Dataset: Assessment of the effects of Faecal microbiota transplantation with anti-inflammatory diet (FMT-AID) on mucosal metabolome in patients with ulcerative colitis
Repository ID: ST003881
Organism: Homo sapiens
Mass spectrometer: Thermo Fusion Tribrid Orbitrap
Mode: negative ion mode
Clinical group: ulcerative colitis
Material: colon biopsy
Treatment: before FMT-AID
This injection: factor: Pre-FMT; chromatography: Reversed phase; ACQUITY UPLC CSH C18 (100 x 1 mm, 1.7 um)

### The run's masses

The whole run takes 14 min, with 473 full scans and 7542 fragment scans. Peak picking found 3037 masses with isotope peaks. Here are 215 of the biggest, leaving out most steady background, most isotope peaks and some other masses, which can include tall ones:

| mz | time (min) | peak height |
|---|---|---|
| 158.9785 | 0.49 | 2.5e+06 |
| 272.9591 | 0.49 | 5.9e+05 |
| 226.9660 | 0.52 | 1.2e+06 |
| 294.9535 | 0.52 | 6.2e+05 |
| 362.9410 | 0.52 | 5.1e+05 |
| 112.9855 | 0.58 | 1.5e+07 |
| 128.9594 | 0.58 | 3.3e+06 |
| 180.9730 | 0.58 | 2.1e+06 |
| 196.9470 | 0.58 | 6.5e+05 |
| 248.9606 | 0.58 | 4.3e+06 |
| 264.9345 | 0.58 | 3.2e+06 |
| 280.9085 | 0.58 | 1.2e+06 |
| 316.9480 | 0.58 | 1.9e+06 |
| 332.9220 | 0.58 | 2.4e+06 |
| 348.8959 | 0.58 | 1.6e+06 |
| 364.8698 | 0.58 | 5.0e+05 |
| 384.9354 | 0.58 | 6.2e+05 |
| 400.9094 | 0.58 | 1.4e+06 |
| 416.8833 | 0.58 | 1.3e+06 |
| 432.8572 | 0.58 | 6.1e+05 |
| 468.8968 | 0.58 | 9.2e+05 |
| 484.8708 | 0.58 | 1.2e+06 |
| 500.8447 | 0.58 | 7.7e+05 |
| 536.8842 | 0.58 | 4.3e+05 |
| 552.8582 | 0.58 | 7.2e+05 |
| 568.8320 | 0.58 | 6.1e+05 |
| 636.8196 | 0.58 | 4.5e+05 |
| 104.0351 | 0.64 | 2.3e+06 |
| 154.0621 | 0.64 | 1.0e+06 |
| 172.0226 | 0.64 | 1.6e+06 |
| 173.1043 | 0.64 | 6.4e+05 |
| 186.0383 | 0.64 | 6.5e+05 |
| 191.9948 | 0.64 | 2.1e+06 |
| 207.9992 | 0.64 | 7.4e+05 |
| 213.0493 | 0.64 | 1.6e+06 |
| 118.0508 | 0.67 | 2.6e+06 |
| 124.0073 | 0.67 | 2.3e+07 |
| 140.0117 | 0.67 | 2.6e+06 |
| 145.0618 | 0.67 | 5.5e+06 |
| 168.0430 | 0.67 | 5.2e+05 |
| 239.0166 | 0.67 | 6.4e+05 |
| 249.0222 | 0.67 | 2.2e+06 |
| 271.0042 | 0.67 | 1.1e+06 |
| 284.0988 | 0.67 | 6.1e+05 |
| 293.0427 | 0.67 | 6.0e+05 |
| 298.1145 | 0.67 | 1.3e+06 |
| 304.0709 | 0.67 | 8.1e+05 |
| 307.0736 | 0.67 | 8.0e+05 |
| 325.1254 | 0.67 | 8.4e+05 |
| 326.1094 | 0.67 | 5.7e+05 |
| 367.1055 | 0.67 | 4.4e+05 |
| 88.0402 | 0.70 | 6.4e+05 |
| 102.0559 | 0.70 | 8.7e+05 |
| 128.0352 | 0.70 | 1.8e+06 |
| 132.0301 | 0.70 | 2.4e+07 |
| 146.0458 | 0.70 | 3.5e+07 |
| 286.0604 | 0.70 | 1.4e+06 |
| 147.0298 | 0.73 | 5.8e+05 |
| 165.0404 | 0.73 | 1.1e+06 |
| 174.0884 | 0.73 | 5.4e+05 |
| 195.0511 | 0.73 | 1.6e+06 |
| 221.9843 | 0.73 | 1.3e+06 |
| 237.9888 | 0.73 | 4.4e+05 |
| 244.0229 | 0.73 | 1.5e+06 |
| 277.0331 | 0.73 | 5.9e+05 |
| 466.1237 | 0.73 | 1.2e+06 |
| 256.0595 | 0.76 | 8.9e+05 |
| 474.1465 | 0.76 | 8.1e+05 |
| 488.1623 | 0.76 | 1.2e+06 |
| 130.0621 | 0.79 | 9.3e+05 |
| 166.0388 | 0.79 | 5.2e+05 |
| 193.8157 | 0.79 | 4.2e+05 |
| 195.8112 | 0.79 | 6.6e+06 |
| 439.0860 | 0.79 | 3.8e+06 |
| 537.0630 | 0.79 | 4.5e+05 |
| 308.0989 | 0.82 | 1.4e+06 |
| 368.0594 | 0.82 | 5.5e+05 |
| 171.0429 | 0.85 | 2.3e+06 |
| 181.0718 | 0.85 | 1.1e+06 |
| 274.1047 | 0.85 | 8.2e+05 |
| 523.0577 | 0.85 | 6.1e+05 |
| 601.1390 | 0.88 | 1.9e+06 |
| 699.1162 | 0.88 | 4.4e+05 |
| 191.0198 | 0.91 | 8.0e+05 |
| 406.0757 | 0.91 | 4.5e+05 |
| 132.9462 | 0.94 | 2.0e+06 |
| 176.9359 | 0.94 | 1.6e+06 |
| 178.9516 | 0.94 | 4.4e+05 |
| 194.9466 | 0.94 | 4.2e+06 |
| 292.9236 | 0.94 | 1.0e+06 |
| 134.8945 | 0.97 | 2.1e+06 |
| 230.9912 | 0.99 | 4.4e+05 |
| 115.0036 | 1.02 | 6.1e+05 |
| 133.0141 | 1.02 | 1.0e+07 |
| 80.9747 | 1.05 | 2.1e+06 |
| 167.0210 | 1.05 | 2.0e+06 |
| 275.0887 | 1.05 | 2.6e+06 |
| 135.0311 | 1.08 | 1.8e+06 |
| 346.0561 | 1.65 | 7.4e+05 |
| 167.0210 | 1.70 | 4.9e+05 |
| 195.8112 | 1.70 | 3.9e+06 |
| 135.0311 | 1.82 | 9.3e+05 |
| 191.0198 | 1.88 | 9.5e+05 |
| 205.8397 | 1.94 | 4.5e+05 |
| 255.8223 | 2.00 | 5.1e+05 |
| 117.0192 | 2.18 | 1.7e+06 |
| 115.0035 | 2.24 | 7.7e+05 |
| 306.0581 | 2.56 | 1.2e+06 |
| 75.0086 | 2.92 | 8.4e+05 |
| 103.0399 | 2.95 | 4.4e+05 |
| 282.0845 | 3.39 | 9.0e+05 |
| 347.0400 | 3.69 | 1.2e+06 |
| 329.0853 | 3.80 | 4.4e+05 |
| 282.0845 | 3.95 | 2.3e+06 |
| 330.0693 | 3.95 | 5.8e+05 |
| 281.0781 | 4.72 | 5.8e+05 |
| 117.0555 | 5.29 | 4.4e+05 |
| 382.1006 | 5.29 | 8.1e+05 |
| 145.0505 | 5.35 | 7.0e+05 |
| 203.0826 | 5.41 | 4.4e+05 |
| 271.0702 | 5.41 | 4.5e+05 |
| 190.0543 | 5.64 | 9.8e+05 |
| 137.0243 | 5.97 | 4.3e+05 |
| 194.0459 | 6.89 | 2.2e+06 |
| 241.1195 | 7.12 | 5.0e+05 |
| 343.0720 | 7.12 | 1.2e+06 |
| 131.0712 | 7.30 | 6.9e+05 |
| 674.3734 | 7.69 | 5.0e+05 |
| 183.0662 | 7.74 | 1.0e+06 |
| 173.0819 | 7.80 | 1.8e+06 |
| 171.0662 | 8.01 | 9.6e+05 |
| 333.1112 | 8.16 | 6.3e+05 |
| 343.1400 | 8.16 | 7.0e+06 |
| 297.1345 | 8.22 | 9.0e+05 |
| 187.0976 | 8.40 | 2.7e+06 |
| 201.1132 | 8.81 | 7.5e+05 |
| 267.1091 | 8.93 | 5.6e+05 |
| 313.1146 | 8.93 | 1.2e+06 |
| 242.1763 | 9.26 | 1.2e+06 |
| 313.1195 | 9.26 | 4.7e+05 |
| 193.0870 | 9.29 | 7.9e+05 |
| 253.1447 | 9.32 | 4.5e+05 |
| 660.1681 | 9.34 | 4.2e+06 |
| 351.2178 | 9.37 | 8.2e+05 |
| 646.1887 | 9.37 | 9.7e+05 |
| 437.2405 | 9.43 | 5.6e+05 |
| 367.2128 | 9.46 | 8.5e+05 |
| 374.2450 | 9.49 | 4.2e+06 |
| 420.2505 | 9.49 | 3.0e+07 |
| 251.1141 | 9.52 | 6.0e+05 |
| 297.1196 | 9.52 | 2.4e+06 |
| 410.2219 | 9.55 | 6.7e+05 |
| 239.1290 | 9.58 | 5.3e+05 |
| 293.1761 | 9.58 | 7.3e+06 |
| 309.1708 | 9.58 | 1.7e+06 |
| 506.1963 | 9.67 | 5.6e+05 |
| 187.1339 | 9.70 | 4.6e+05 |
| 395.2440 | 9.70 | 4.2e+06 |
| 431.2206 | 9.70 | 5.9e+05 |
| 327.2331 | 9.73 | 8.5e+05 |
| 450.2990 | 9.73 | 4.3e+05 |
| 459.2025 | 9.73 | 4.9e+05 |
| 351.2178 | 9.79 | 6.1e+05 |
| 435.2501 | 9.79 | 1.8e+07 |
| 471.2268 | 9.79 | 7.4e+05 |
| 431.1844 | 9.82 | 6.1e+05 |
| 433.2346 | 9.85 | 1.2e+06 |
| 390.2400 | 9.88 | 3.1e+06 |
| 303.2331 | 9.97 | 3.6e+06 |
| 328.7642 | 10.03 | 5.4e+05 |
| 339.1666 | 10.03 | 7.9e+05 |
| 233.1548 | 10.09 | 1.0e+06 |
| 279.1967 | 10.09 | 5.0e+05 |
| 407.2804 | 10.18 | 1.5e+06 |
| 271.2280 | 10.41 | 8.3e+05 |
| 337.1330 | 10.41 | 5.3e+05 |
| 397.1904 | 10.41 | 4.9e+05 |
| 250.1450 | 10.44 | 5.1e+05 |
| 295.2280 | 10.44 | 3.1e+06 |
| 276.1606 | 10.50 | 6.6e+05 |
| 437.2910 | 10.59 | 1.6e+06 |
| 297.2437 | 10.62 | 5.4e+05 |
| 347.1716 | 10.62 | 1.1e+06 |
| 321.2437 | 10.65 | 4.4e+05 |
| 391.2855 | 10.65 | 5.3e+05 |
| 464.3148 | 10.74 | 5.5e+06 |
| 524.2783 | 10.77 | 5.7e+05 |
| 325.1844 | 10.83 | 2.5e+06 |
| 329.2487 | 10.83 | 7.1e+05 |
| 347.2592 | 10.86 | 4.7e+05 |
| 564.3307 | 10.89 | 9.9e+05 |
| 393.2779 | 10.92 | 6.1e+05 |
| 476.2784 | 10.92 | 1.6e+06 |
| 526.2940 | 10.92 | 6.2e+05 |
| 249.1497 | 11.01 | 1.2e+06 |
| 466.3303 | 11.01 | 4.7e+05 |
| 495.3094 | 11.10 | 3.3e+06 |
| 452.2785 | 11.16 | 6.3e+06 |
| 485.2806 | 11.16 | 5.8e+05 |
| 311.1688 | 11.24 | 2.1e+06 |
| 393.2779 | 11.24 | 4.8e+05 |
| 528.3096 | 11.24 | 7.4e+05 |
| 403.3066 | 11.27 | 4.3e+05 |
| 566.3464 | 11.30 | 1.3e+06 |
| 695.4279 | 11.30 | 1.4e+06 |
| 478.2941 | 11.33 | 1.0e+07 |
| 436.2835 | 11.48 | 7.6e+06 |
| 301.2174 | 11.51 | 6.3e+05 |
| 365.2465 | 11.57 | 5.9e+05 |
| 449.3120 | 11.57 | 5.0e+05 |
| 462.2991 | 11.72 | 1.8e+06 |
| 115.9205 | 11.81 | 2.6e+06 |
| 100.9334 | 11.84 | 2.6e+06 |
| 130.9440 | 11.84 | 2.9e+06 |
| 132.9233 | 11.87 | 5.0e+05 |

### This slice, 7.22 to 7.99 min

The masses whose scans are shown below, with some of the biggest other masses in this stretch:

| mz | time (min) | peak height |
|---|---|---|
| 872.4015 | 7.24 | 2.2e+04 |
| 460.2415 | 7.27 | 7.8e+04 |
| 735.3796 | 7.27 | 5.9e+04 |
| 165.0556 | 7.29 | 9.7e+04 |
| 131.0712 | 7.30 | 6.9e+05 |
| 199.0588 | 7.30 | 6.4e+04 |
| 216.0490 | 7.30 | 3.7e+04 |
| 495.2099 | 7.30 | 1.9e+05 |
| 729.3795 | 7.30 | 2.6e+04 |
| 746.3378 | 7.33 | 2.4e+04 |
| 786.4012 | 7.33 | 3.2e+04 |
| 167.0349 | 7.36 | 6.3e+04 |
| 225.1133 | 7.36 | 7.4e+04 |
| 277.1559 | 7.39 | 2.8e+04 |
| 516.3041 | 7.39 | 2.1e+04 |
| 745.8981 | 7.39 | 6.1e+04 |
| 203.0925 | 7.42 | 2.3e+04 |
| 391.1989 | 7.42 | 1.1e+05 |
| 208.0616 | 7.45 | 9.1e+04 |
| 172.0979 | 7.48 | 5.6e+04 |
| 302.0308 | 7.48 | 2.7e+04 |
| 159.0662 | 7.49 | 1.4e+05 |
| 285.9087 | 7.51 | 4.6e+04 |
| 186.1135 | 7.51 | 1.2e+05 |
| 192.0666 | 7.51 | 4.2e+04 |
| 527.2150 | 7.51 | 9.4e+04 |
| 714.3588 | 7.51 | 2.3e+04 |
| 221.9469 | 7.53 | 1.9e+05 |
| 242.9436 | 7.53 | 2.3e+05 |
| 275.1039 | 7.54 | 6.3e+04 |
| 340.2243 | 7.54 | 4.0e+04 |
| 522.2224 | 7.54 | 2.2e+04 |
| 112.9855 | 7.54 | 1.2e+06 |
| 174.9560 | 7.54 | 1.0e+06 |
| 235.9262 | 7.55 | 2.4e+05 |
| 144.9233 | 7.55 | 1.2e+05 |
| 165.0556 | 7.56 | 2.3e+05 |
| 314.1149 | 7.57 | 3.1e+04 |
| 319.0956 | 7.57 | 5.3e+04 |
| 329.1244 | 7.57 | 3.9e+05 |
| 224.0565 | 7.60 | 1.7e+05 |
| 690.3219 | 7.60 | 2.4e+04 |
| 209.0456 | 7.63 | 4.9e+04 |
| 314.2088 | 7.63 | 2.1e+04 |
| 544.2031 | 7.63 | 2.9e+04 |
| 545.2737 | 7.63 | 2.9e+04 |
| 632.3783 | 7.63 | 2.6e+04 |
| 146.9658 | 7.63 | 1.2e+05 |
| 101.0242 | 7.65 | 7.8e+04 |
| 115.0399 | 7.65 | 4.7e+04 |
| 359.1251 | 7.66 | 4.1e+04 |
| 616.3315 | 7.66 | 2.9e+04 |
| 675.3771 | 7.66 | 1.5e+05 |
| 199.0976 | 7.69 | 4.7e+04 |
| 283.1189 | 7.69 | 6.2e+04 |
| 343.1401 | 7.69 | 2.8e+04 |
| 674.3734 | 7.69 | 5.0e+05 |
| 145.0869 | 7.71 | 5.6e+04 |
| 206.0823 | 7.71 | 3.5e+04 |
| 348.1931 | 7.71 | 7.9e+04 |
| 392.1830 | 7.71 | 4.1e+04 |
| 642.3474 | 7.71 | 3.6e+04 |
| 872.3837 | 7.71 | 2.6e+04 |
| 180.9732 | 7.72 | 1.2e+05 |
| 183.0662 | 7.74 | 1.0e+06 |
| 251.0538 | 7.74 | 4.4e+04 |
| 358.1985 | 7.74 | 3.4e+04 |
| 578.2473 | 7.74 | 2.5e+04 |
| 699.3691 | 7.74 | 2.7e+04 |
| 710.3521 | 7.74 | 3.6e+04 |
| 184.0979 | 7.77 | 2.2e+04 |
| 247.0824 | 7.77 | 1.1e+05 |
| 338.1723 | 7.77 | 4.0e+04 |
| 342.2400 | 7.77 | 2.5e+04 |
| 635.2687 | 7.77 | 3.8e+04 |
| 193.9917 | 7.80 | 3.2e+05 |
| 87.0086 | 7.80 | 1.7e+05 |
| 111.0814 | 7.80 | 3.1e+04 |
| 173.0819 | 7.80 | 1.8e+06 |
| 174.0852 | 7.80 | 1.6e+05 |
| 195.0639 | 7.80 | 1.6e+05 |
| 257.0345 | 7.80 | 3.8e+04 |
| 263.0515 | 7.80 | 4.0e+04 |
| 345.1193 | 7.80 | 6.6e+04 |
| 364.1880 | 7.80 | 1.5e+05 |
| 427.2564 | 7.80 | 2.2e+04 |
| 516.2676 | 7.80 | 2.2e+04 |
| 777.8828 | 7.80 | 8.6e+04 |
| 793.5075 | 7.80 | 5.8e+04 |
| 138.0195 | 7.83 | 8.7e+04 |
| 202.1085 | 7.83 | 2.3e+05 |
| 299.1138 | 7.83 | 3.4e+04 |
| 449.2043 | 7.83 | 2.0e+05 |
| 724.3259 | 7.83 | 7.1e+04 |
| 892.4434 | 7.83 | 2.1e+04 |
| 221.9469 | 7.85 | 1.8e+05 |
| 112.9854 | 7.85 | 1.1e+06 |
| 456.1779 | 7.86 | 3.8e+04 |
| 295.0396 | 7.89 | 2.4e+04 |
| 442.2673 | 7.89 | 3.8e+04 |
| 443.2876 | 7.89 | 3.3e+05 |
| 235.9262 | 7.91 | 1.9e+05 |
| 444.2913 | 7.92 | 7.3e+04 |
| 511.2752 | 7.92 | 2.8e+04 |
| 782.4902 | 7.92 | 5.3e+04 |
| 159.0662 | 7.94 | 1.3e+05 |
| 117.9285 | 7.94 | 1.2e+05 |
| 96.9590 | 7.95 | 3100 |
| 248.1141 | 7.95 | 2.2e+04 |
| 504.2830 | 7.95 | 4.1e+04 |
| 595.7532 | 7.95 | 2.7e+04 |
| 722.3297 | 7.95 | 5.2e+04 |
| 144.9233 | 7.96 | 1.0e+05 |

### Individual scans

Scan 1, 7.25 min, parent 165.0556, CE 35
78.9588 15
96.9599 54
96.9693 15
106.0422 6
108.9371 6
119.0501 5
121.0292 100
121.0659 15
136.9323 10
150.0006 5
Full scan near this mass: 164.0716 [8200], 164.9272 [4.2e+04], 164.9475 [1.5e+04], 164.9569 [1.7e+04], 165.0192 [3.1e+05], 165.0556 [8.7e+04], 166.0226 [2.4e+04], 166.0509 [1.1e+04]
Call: Composition C9H9O3-; not identified further. Estimated probability 1.00.
Peaks: 119.0501 C8H7O- (loss of CH2O2) | 121.0292 C7H5O2- (loss of C2H4O) | 121.0659 C8H9O- (loss of CO2)

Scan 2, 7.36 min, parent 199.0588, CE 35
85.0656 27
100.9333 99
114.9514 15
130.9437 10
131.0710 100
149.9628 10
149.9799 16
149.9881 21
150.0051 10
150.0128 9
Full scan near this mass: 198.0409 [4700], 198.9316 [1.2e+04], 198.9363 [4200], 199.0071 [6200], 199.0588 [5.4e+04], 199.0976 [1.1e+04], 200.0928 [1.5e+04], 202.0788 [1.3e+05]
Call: Formula: undetermined. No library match.

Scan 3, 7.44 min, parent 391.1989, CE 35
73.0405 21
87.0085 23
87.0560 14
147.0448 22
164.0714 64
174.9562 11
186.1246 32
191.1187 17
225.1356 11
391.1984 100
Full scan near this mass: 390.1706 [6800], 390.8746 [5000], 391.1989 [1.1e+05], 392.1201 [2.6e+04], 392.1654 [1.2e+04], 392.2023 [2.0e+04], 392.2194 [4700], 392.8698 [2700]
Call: C19H27N4O5-; most likely C19H28N4O5 as [M-H]-. No structure assigned. Estimated probability 0.98.
Candidates for C19H28N4O5 [M-H]-, with the chance of each: CC(NC(=O)C(NC(=O)CN)C(C)C)C(=O)NC(Cc1ccccc1)C(=O)O (in silico) (17%) | other (83%)
Peaks: 73.0405 C2H5N2O- | 87.0085 C3H3O3- | 87.0560 C3H7N2O- | 147.0448 C9H7O2- | 164.0714 C9H10NO2- | 186.1246 C8H16N3O2- | 191.1187 C11H15N2O- | 225.1356 C10H17N4O2- | 391.1984 precursor

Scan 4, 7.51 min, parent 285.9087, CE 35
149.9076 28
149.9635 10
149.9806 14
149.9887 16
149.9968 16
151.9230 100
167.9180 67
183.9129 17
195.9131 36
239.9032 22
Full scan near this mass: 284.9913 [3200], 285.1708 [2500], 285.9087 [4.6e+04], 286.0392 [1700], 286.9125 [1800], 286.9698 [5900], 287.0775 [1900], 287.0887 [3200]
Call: Likely inorganic or metal-containing ion. Estimated probability 0.80.

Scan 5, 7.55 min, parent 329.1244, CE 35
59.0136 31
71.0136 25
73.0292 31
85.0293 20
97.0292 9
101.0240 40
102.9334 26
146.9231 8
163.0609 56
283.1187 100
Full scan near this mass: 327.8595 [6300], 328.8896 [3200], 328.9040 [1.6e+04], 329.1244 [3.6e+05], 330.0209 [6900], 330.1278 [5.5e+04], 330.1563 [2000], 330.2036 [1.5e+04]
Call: Composition C15H21O8-; not identified further. Estimated probability 1.00.
Peaks: 59.0136 C2H3O2- | 71.0136 C3H3O2- | 73.0292 C3H5O2- | 85.0293 C4H5O2- | 97.0292 C5H5O2- | 101.0240 C4H5O3- | 163.0609 C6H11O5- | 283.1187 C14H19O6- (loss of CH2O2)

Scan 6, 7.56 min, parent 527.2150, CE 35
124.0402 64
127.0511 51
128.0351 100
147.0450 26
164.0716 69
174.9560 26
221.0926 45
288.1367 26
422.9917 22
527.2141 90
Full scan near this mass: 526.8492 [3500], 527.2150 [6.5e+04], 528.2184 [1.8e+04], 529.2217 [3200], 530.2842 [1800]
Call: Ion formula probably C26H31N4O8-. A better scan would help confirm this. Estimated probability 0.70.
Peaks: 124.0402 C6H6NO2- | 127.0511 C5H7N2O2- | 128.0351 C5H6NO3- | 147.0450 C9H7O2- | 164.0716 C9H10NO2- | 221.0926 C11H13N2O3- | 527.2141 precursor

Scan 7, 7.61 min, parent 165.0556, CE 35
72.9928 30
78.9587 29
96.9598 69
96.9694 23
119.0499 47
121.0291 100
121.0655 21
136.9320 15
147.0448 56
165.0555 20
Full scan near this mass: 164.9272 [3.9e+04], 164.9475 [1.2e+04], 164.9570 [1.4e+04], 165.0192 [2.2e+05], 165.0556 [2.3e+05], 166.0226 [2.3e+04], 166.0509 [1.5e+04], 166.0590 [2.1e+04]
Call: Composition C9H9O3-; not identified further. Estimated probability 1.00. Likely class: Phenylpropanoic acids.
Peaks: 72.9928 C2HO3- (loss of C7H8) | 119.0499 C8H7O- (loss of CH2O2) | 121.0291 C7H5O2- (loss of C2H4O) | 121.0655 C8H9O- (loss of CO2) | 147.0448 C9H7O2- (loss of H2O) | 165.0555 precursor

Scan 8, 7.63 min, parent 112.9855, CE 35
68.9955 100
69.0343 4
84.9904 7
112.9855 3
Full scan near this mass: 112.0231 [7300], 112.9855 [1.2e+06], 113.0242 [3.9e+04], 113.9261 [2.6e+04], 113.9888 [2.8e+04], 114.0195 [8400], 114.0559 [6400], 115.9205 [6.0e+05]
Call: [M-H]- of C2HF3O2, probably Trifluoroacetic acid, O=C(O)C(F)(F)F. Estimated probability 0.81. Likely class: Carboxylic acids and derivatives.
Candidates for C2HF3O2 [M-H]-, with the chance of each: Trifluoroacetic acid, O=C(O)C(F)(F)F (81%) | other (19%)
Peaks: 68.9955 CF3- (loss of CO2) | 84.9904 CF3O- (loss of CO) | 112.9855 precursor

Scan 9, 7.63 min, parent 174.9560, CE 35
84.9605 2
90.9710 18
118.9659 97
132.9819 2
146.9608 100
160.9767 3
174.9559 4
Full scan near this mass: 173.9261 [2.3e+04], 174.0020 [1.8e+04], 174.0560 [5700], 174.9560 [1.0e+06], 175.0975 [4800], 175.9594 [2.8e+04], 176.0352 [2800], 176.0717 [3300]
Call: Likely calcium adduct ion: CaC3H3O6-. Estimated probability 0.89.

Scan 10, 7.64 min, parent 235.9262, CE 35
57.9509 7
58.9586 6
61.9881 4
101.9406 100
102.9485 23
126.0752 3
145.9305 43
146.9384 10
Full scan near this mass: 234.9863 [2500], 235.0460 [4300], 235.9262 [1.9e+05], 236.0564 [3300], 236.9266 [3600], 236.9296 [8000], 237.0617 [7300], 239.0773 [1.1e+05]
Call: Likely inorganic or metal-containing ion. Estimated probability 0.80.

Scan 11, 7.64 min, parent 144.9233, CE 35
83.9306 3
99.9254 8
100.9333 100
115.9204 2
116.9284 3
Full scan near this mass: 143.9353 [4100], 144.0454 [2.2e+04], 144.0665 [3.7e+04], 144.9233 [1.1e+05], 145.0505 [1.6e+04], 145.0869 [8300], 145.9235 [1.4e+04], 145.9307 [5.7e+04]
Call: Likely inorganic or metal-containing ion. Estimated probability 0.80.

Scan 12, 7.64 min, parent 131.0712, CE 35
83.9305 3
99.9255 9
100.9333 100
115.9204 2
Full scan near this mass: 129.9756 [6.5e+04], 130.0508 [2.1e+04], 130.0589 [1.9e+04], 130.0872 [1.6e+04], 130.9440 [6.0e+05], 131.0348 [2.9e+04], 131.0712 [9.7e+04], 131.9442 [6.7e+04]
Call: Likely inorganic or metal-containing ion. Estimated probability 0.80. The spectrum may be mixed.

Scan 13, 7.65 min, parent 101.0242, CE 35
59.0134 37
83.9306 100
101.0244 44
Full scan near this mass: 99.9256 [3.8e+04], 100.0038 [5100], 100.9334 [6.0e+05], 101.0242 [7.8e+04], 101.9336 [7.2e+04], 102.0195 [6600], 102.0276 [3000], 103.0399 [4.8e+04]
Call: Composition C4H5O3-; not identified further. May be an in-source fragment. The spectrum may be mixed.

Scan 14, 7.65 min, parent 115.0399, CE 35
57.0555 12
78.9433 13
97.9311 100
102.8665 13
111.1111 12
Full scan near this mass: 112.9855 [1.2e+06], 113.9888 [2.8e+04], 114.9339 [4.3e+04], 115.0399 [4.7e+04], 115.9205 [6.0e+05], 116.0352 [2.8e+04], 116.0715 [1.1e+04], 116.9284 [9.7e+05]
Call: Composition C5H7O3-; not identified further. A better scan would help confirm this. Much of the strong signal is not assigned to this ion. The spectrum may be mixed.

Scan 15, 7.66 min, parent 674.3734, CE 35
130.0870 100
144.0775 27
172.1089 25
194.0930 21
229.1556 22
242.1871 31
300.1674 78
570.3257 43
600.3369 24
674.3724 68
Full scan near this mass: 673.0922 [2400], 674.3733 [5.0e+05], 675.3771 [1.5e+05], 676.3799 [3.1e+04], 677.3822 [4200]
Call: Composition C29H52N7O11-; not identified further. Estimated probability 0.96. Likely class: Polypeptides.
Peaks: 130.0870 C6H12NO2- | 144.0775 C5H10N3O2- | 172.1089 C7H14N3O2- | 194.0930 C9H12N3O2- | 229.1556 C11H21N2O3- | 242.1871 C12H24N3O2- | 300.1674 C12H22N5O4- | 600.3369 C28H48N4O10-• | 674.3724 precursor

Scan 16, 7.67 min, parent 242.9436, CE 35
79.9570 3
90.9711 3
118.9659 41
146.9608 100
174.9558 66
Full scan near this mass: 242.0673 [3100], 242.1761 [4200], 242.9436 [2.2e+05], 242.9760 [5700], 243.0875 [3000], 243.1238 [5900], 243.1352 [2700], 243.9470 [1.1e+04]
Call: Likely inorganic or metal-containing ion. Estimated probability 0.80.

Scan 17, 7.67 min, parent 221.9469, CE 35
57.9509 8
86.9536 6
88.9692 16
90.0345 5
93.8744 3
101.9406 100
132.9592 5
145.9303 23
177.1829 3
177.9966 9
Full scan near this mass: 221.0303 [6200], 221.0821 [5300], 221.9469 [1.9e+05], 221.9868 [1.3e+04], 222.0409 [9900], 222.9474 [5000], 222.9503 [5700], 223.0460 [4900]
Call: Likely inorganic or metal-containing ion. Estimated probability 0.80.

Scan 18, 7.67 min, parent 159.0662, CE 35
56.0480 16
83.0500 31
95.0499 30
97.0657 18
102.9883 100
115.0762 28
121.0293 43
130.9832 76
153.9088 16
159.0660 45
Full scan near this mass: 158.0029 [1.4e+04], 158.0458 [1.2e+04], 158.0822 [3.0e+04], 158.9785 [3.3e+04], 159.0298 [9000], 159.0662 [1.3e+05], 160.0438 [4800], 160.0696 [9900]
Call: Ion formula probably C7H11O4-.

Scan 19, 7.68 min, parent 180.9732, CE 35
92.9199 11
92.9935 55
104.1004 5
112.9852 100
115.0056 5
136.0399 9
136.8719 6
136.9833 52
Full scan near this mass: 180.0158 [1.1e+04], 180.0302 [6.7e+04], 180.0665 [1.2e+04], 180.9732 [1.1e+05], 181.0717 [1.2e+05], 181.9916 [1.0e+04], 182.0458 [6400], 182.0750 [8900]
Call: Tentatively Trifluoroacetic acid, O=C(O)C(F)(F)F (C2HF3O2, [M-H+HCOONa]-). This ion alone may not settle the call. Estimated probability 0.70. The spectrum may be mixed.
Peaks: 112.9852 C2F3O2- (loss of CHNaO2) | 136.9833 C2HF3NaO2- (loss of CO2)

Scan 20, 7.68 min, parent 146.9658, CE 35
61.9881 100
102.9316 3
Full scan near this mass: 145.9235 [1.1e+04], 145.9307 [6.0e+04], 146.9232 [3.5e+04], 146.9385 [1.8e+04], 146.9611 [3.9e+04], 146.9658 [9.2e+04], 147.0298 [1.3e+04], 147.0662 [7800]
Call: Likely inorganic or metal-containing ion. A better scan would help confirm this. Estimated probability 0.77. The spectrum may be mixed.

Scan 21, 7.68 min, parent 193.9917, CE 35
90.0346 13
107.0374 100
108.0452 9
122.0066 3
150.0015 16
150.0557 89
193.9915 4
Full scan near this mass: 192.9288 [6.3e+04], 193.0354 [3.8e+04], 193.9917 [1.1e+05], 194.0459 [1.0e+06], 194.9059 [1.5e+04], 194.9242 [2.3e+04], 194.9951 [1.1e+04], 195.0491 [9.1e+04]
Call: C8H4NO3S-; most likely C8H5NO3S as [M-H]-. No structure assigned. Much of the strong signal is not assigned to this ion. The spectrum may be mixed.

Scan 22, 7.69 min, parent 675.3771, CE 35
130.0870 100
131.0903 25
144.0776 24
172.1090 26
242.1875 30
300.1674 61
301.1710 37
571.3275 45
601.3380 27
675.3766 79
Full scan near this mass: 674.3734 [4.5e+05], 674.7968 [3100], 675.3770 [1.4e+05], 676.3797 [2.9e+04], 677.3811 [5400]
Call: Composition C29H52N7O11-; not identified further. The selected precursor is its M+1 isotope peak. Estimated probability 0.94.

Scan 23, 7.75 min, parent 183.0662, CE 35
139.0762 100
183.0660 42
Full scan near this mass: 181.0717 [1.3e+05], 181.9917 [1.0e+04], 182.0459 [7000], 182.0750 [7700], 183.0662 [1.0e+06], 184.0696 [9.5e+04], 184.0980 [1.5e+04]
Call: C9H11O4-; most likely C9H12O4 as [M-H]-. No structure assigned. Estimated probability 0.99.
Candidates for C9H12O4 [M-H]-, with the chance of each: bicyclo[2.2.1]heptane-2,3-dicarboxylic acid, O=C(O)C1C2CCC(C2)C1C(=O)O (21%) | 1-methylcyclohex-4-ene-1,2-dicarboxylic acid, CC1(C(=O)O)CC=CCC1C(=O)O (3%) | other (76%)
Peaks: 139.0762 C8H11O2- (loss of CO2) | 183.0660 precursor

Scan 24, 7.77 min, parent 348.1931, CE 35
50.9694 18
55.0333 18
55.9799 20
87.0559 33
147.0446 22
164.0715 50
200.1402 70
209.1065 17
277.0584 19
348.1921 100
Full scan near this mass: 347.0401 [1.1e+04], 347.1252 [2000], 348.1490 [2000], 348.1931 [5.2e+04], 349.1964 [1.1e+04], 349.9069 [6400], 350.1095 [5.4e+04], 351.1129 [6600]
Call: C18H26N3O4-; most likely C18H27N3O4 as [M-H]-. No structure assigned. Estimated probability 0.93.
Candidates for C18H27N3O4 [M-H]-, with the chance of each: Leu-Ala-Phe, CC(C)CC(N)C(=O)NC(C)C(=O)NC(Cc1ccccc1)C(=O)O (24%) | Ile-Ala-Phe, CCC(C)C(N)C(=O)NC(C)C(=O)NC(Cc1ccccc1)C(=O)O (8%) | Ala-Leu-Phe, CC(C)CC(NC(=O)C(C)N)C(=O)NC(Cc1ccccc1)C(=O)O (3%) | other (65%)
Peaks: 87.0559 C3H7N2O- | 147.0446 C9H7O2- | 164.0715 C9H10NO2- | 200.1402 C9H18N3O2- | 348.1921 precursor

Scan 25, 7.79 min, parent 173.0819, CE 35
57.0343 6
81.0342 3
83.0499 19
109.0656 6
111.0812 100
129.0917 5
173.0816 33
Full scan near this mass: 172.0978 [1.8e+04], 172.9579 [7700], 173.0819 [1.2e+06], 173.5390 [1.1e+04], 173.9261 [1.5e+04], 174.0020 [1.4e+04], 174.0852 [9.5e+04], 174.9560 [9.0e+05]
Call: Suberic acid, C8H14O4, [M-H]-, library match (level 2). SMILES O=C(O)CCCCCCC(=O)O.
Peaks: 57.0343 C3H5O- | 81.0342 C5H5O- (loss of C3H8O3) | 83.0499 C5H7O- (loss of C3H6O3) | 109.0656 C7H9O- (loss of CH2O2 + H2O) | 111.0812 C7H11O- (loss of CH2O3) | 129.0917 C7H13O2- (loss of CO2) | 173.0816 precursor

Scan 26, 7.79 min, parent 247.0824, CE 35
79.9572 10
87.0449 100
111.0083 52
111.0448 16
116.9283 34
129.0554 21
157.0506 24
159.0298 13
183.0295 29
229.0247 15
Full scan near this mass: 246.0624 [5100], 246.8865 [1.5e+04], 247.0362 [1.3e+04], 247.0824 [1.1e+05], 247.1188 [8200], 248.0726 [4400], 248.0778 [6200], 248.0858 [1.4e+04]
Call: C10H15O7-; most likely C10H16O7 as [M-H]-. No structure assigned. Estimated probability 0.98. Likely class: Carboxylic acids and derivatives.
Candidates for C10H16O7 [M-H]-, with the chance of each: CCOC(=O)CC(O)(CC(=O)OCC)C(=O)O (49%) | 5-ethoxy-3-ethoxycarbonyl-3-hydroxy-5-oxopentanoic acid, CCOC(=O)CC(O)(CC(=O)O)C(=O)OCC (19%) | other (32%)
Peaks: 87.0449 C4H7O2- | 111.0083 C5H3O3- | 111.0448 C6H7O2- | 129.0554 C6H9O3- | 157.0506 C7H9O4- (loss of C3H6O3) | 159.0298 C6H7O5- (loss of C4H8O2) | 183.0295 C8H7O5-

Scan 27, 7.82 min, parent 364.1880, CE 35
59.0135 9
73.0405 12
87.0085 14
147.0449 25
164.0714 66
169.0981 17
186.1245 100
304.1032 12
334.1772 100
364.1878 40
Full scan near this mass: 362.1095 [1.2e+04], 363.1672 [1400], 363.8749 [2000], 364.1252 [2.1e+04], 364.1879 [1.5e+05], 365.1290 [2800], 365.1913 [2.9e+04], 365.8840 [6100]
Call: Tentatively Leu-Ser-Phe, CC(C)CC(N)C(=O)NC(CO)C(=O)NC(Cc1ccccc1)C(=O)O or a related isomer (C18H27N3O5, [M-H]-). Estimated probability 0.52.
Candidates for C18H27N3O5 [M-H]-, with the chance of each: Leu-Ser-Phe, CC(C)CC(N)C(=O)NC(CO)C(=O)NC(Cc1ccccc1)C(=O)O (19%) | Ile-Ser-Phe, CCC(C)C(N)C(=O)NC(CO)C(=O)NC(Cc1ccccc1)C(=O)O (10%) | other (71%)
Peaks: 59.0135 C2H3O2- | 73.0405 C2H5N2O- | 87.0085 C3H3O3- | 147.0449 C9H7O2- | 164.0714 C9H10NO2- | 169.0981 C8H13N2O2- | 186.1245 C8H16N3O2- | 334.1772 C17H24N3O4- (loss of CH2O) | 364.1878 precursor

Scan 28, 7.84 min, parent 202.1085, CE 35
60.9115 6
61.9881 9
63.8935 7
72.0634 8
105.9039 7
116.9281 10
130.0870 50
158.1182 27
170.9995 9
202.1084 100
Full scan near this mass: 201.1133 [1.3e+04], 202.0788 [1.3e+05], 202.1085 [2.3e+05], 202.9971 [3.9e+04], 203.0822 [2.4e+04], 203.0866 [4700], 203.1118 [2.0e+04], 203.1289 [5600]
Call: Composition C9H16NO4-; not identified further. Estimated probability 0.98. Likely class: Carboxylic acids and derivatives. A better scan would help confirm this.
Peaks: 130.0870 C6H12NO2- (loss of C3H4O2) | 158.1182 C8H16NO2- (loss of CO2) | 202.1084 precursor

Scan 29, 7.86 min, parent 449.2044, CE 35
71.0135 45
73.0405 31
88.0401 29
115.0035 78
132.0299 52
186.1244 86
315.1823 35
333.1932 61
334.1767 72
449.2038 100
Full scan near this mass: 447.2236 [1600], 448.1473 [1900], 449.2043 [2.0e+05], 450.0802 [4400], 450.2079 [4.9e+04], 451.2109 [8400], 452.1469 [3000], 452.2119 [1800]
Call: C21H29N4O7-; most likely C21H30N4O7 as [M-H]-. No structure assigned. Estimated probability 0.99.
Peaks: 71.0135 C3H3O2- | 73.0405 C2H5N2O- | 88.0401 C3H6NO2- | 115.0035 C4H3O4- | 132.0299 C4H6NO4- | 186.1244 C8H16N3O2- | 315.1823 C17H23N4O2- | 333.1932 C17H25N4O3- | 334.1767 C17H24N3O4- | 449.2038 precursor

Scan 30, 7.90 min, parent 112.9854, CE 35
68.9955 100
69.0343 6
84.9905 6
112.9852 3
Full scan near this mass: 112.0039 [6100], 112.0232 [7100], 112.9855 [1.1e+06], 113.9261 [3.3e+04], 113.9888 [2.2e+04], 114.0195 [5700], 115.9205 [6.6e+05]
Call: [M-H]- of C2HF3O2, probably Trifluoroacetic acid, O=C(O)C(F)(F)F. Estimated probability 0.81. Likely class: Carboxylic acids and derivatives.
Candidates for C2HF3O2 [M-H]-, with the chance of each: Trifluoroacetic acid, O=C(O)C(F)(F)F (81%) | other (19%)
Peaks: 68.9955 CF3- (loss of CO2) | 84.9905 CF3O- (loss of CO) | 112.9852 precursor

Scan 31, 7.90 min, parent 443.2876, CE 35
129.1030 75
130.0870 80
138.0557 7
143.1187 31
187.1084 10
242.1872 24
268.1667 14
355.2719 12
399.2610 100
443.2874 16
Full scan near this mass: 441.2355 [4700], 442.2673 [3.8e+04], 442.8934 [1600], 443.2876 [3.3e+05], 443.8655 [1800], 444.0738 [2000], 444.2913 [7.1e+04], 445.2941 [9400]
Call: C21H39N4O6-; most likely C21H40N4O6 as [M-H]-. No structure assigned. Estimated probability 0.99.
Peaks: 129.1030 C6H13N2O- | 130.0870 C6H12NO2- | 138.0557 C7H8NO2- | 143.1187 C7H15N2O- | 187.1084 C8H15N2O3- | 242.1872 C12H24N3O2- | 268.1667 C13H22N3O3- | 399.2610 C19H35N4O5- (loss of C2H4O) | 443.2874 precursor

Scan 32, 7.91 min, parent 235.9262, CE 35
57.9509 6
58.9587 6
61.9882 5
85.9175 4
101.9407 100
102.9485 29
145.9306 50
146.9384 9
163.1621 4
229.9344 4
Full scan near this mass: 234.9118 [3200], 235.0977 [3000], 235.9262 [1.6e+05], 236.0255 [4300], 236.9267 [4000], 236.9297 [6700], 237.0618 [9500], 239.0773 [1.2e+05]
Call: Likely inorganic or metal-containing ion. Estimated probability 0.80.

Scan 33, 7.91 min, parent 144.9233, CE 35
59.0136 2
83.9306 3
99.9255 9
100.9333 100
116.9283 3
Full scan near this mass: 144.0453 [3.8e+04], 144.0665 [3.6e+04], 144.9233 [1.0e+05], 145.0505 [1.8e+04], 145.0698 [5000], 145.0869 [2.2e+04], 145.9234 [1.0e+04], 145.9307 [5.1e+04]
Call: Likely inorganic or metal-containing ion. Estimated probability 0.80.

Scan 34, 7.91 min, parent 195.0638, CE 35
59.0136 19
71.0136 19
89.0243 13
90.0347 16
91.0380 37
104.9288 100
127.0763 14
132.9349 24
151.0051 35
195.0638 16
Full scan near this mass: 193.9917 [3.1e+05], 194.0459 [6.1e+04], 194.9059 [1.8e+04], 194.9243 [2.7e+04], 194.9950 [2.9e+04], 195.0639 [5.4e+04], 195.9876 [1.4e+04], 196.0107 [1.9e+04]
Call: Elutes with scan 25, and the two masses fit one molecule, C8H14O4, as [M-H]- there and [M+Na-2H]- here. The ion is then C8H12NaO4-.

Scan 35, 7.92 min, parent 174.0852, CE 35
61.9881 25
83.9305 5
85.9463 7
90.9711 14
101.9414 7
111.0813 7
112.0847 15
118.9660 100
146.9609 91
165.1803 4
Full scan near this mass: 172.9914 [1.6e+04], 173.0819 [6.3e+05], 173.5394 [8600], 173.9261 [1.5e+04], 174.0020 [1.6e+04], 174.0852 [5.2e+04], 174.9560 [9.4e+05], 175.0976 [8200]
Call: Composition C8H13O4-; not identified further. The selected precursor is its M+1 isotope peak.

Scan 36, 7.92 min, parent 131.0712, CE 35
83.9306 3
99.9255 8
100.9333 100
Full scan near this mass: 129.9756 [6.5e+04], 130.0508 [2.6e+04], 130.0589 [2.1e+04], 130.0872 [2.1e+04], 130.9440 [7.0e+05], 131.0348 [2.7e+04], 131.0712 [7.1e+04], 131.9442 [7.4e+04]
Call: Likely inorganic or metal-containing ion. Estimated probability 0.80. The spectrum may be mixed.

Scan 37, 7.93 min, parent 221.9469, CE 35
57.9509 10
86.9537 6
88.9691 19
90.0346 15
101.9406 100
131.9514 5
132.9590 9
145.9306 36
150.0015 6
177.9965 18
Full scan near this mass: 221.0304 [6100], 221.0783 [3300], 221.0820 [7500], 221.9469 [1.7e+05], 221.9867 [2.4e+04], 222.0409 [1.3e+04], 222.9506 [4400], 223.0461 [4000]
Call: Likely inorganic or metal-containing ion. Estimated probability 0.80.

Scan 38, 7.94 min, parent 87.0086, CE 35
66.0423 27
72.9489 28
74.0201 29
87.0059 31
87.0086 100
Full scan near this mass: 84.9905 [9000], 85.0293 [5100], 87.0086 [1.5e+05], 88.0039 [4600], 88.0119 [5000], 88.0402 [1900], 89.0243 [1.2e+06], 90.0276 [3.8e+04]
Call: Composition C3H3O3-; not identified further. May be an in-source fragment.

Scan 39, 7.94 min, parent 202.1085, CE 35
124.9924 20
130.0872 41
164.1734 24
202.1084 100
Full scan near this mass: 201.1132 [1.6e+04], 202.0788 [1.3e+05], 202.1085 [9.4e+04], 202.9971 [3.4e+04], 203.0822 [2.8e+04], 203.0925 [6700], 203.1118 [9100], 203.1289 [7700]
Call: C9H16NO4-; most likely C9H17NO4 as [M-H]-. No structure assigned. The spectrum may be mixed.

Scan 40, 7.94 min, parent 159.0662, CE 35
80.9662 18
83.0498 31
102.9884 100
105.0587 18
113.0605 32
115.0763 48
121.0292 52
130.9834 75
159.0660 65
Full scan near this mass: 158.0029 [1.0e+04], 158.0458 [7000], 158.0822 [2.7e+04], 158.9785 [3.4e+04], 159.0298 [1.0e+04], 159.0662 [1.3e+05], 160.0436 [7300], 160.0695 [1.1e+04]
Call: Ion formula probably C7H11O4-.

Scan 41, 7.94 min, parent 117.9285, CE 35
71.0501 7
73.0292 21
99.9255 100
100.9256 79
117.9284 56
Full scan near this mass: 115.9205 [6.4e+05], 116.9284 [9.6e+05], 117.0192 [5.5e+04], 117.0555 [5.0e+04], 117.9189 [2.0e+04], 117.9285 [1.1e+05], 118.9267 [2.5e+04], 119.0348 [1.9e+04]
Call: Likely inorganic or metal-containing ion. Estimated probability 0.80.

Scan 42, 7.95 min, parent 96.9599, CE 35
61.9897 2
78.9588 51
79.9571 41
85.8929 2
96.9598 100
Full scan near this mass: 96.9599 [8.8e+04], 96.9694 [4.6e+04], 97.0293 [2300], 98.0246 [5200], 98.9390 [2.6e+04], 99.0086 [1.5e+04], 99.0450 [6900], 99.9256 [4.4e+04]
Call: Likely inorganic or metal-containing ion. Estimated probability 0.65.

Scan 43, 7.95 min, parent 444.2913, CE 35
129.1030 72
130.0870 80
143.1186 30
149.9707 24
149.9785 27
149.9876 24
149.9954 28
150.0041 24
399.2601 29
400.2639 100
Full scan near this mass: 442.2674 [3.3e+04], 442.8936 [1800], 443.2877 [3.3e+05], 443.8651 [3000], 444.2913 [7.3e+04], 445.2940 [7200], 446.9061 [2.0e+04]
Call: C21H39N4O6-; most likely C21H40N4O6 as [M-H]-. No structure assigned. The selected precursor is its M+1 isotope peak. Estimated probability 0.92.

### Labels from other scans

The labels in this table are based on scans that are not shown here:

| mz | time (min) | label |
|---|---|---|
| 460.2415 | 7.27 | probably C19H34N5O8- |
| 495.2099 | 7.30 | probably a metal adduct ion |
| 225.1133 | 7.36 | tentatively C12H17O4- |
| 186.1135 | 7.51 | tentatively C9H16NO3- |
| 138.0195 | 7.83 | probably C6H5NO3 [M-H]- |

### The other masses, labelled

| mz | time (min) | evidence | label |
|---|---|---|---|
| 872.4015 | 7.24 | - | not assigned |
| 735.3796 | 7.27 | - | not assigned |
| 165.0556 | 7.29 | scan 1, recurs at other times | C9H9O3- (perhaps background, or a peak's tail) |
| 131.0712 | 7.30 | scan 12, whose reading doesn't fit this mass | not assigned |
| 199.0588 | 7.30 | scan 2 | not assigned |
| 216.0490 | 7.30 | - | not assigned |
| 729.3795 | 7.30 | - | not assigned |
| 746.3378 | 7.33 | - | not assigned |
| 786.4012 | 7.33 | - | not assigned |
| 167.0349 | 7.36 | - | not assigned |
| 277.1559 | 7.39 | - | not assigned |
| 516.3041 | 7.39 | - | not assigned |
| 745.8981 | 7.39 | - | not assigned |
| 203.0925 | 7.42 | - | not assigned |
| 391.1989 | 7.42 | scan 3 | probably C19H28N4O5 [M-H]- |
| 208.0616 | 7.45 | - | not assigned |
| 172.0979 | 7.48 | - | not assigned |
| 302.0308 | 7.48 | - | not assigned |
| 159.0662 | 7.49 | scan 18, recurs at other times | tentatively C7H11O4- (perhaps background, or a peak's tail) |
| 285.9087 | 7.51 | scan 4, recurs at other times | probably an inorganic or metal-containing ion (perhaps background, or a peak's tail) |
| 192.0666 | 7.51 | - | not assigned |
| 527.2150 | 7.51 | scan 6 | tentatively C26H31N4O8- |
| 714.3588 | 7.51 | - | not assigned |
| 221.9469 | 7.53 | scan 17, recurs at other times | probably an inorganic or metal-containing ion (perhaps background, or a peak's tail) |
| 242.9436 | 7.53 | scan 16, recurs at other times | probably an inorganic or metal-containing ion (perhaps background, or a peak's tail) |
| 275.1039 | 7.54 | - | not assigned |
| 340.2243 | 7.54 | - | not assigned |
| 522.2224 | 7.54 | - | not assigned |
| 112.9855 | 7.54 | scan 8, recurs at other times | likely Trifluoroacetic acid, C2HF3O2 [M-H]-, usually a lab contaminant (perhaps background, or a peak's tail) |
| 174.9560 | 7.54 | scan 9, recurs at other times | probably a calcium adduct ion (perhaps background, or a peak's tail) |
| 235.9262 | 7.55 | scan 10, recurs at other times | probably an inorganic or metal-containing ion (perhaps background, or a peak's tail) |
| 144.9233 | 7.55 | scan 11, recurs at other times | probably an inorganic or metal-containing ion (perhaps background, or a peak's tail) |
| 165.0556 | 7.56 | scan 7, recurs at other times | C9H9O3- (perhaps background, or a peak's tail) |
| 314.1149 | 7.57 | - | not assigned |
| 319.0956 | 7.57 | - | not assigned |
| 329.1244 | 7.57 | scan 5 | C15H21O8- |
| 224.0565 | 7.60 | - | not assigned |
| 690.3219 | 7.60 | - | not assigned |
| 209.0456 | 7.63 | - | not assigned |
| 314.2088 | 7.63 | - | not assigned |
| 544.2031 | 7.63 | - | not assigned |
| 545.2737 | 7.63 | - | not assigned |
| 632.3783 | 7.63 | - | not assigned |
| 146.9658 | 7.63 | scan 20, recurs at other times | probably an inorganic or metal-containing ion (perhaps background, or a peak's tail) |
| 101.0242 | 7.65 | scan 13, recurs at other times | probably C4H5O3- (the spectrum may be mixed) (perhaps background, or a peak's tail) |
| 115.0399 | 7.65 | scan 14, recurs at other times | probably C5H7O3- (the spectrum may be mixed) (perhaps background, or a peak's tail) |
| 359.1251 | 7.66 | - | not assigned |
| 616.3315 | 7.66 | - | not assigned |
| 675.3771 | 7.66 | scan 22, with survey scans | probably an isotope peak of 674.3734 |
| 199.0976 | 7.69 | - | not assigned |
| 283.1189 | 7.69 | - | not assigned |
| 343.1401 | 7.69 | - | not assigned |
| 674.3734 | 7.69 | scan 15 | C29H52N7O11- |
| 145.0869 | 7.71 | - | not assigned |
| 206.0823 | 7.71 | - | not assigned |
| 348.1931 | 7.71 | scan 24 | probably C18H27N3O4 [M-H]- |
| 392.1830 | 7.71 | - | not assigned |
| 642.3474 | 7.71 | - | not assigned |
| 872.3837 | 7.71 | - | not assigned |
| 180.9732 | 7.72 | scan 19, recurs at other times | tentatively Trifluoroacetic acid, C2HF3O2 [M-H+HCOONa]- (the spectrum may be mixed), usually a lab contaminant (perhaps background, or a peak's tail) |
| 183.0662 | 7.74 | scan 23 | probably C9H12O4 [M-H]- |
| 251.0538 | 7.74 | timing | probably [M-H+HCOONa]- of the molecule that gives 183.0662 (C9H12O4) |
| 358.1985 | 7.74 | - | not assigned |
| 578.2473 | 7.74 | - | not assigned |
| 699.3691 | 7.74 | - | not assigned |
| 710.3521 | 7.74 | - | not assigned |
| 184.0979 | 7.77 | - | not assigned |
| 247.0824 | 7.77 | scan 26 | probably C10H16O7 [M-H]- |
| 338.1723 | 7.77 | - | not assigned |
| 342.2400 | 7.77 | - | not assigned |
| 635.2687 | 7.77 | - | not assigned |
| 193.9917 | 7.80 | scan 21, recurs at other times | probably C8H5NO3S [M-H]- (the spectrum may be mixed) (perhaps background, or a peak's tail) |
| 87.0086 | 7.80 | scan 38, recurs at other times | probably C3H3O3- (perhaps background, or a peak's tail) |
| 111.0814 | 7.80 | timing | probably an in-source fragment of the molecule that gives 173.0819 (putatively Suberic acid) |
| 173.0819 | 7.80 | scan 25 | putatively Suberic acid, C8H14O4 [M-H]- |
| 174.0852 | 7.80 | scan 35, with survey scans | probably an isotope peak of 173.0819 |
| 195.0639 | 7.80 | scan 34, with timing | probably [M+Na-2H]- of the molecule that gives 173.0819 (putatively Suberic acid) |
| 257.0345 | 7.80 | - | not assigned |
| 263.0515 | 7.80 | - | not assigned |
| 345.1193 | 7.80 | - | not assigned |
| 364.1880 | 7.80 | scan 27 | tentatively Leu-Ser-Phe or an isomer, C18H27N3O5 [M-H]- |
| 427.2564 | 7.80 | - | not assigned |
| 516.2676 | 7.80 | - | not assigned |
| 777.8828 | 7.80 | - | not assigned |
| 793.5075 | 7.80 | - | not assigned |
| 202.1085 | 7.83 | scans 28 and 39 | probably C9H17NO4 [M-H]- (the spectrum may be mixed) |
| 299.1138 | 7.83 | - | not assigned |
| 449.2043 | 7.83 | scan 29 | probably C21H30N4O7 [M-H]- |
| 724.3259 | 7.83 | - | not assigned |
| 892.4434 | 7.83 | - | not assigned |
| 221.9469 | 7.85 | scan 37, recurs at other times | probably an inorganic or metal-containing ion (perhaps background, or a peak's tail) |
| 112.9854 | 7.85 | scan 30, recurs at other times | likely Trifluoroacetic acid, C2HF3O2 [M-H]-, usually a lab contaminant (perhaps background, or a peak's tail) |
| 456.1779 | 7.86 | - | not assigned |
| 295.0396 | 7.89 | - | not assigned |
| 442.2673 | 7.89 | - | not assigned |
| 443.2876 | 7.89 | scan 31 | probably C21H40N4O6 [M-H]- |
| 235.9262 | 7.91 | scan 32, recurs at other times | probably an inorganic or metal-containing ion (perhaps background, or a peak's tail) |
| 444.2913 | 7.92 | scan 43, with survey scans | probably an isotope peak of 443.2876 |
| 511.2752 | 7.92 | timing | probably [M-H+HCOONa]- of the molecule that gives 443.2876 (C21H40N4O6) |
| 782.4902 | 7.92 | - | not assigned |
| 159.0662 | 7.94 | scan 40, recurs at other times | tentatively C7H11O4- (perhaps background, or a peak's tail) |
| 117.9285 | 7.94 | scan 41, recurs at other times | probably an inorganic or metal-containing ion (perhaps background, or a peak's tail) |
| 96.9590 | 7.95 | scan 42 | probably an inorganic or metal-containing ion |
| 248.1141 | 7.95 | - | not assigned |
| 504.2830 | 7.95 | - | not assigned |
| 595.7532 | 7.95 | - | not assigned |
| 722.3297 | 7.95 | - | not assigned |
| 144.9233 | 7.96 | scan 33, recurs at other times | probably an inorganic or metal-containing ion (perhaps background, or a peak's tail) |

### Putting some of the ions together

- At 7.74 min, 2 masses probably come from one molecule, C9H12O4: 183.0662 [M-H]- and 251.0538 [M-H+HCOONa]-.
- At 7.80 min, 3 masses probably come from one molecule, putatively Suberic acid (C8H14O4): 173.0819 [M-H]-, 195.0639 [M+Na-2H]- and 111.0814 fragment.
- At 7.89 min, 2 masses probably come from one molecule, C21H40N4O6: 443.2876 [M-H]- and 511.2752 [M-H+HCOONa]-.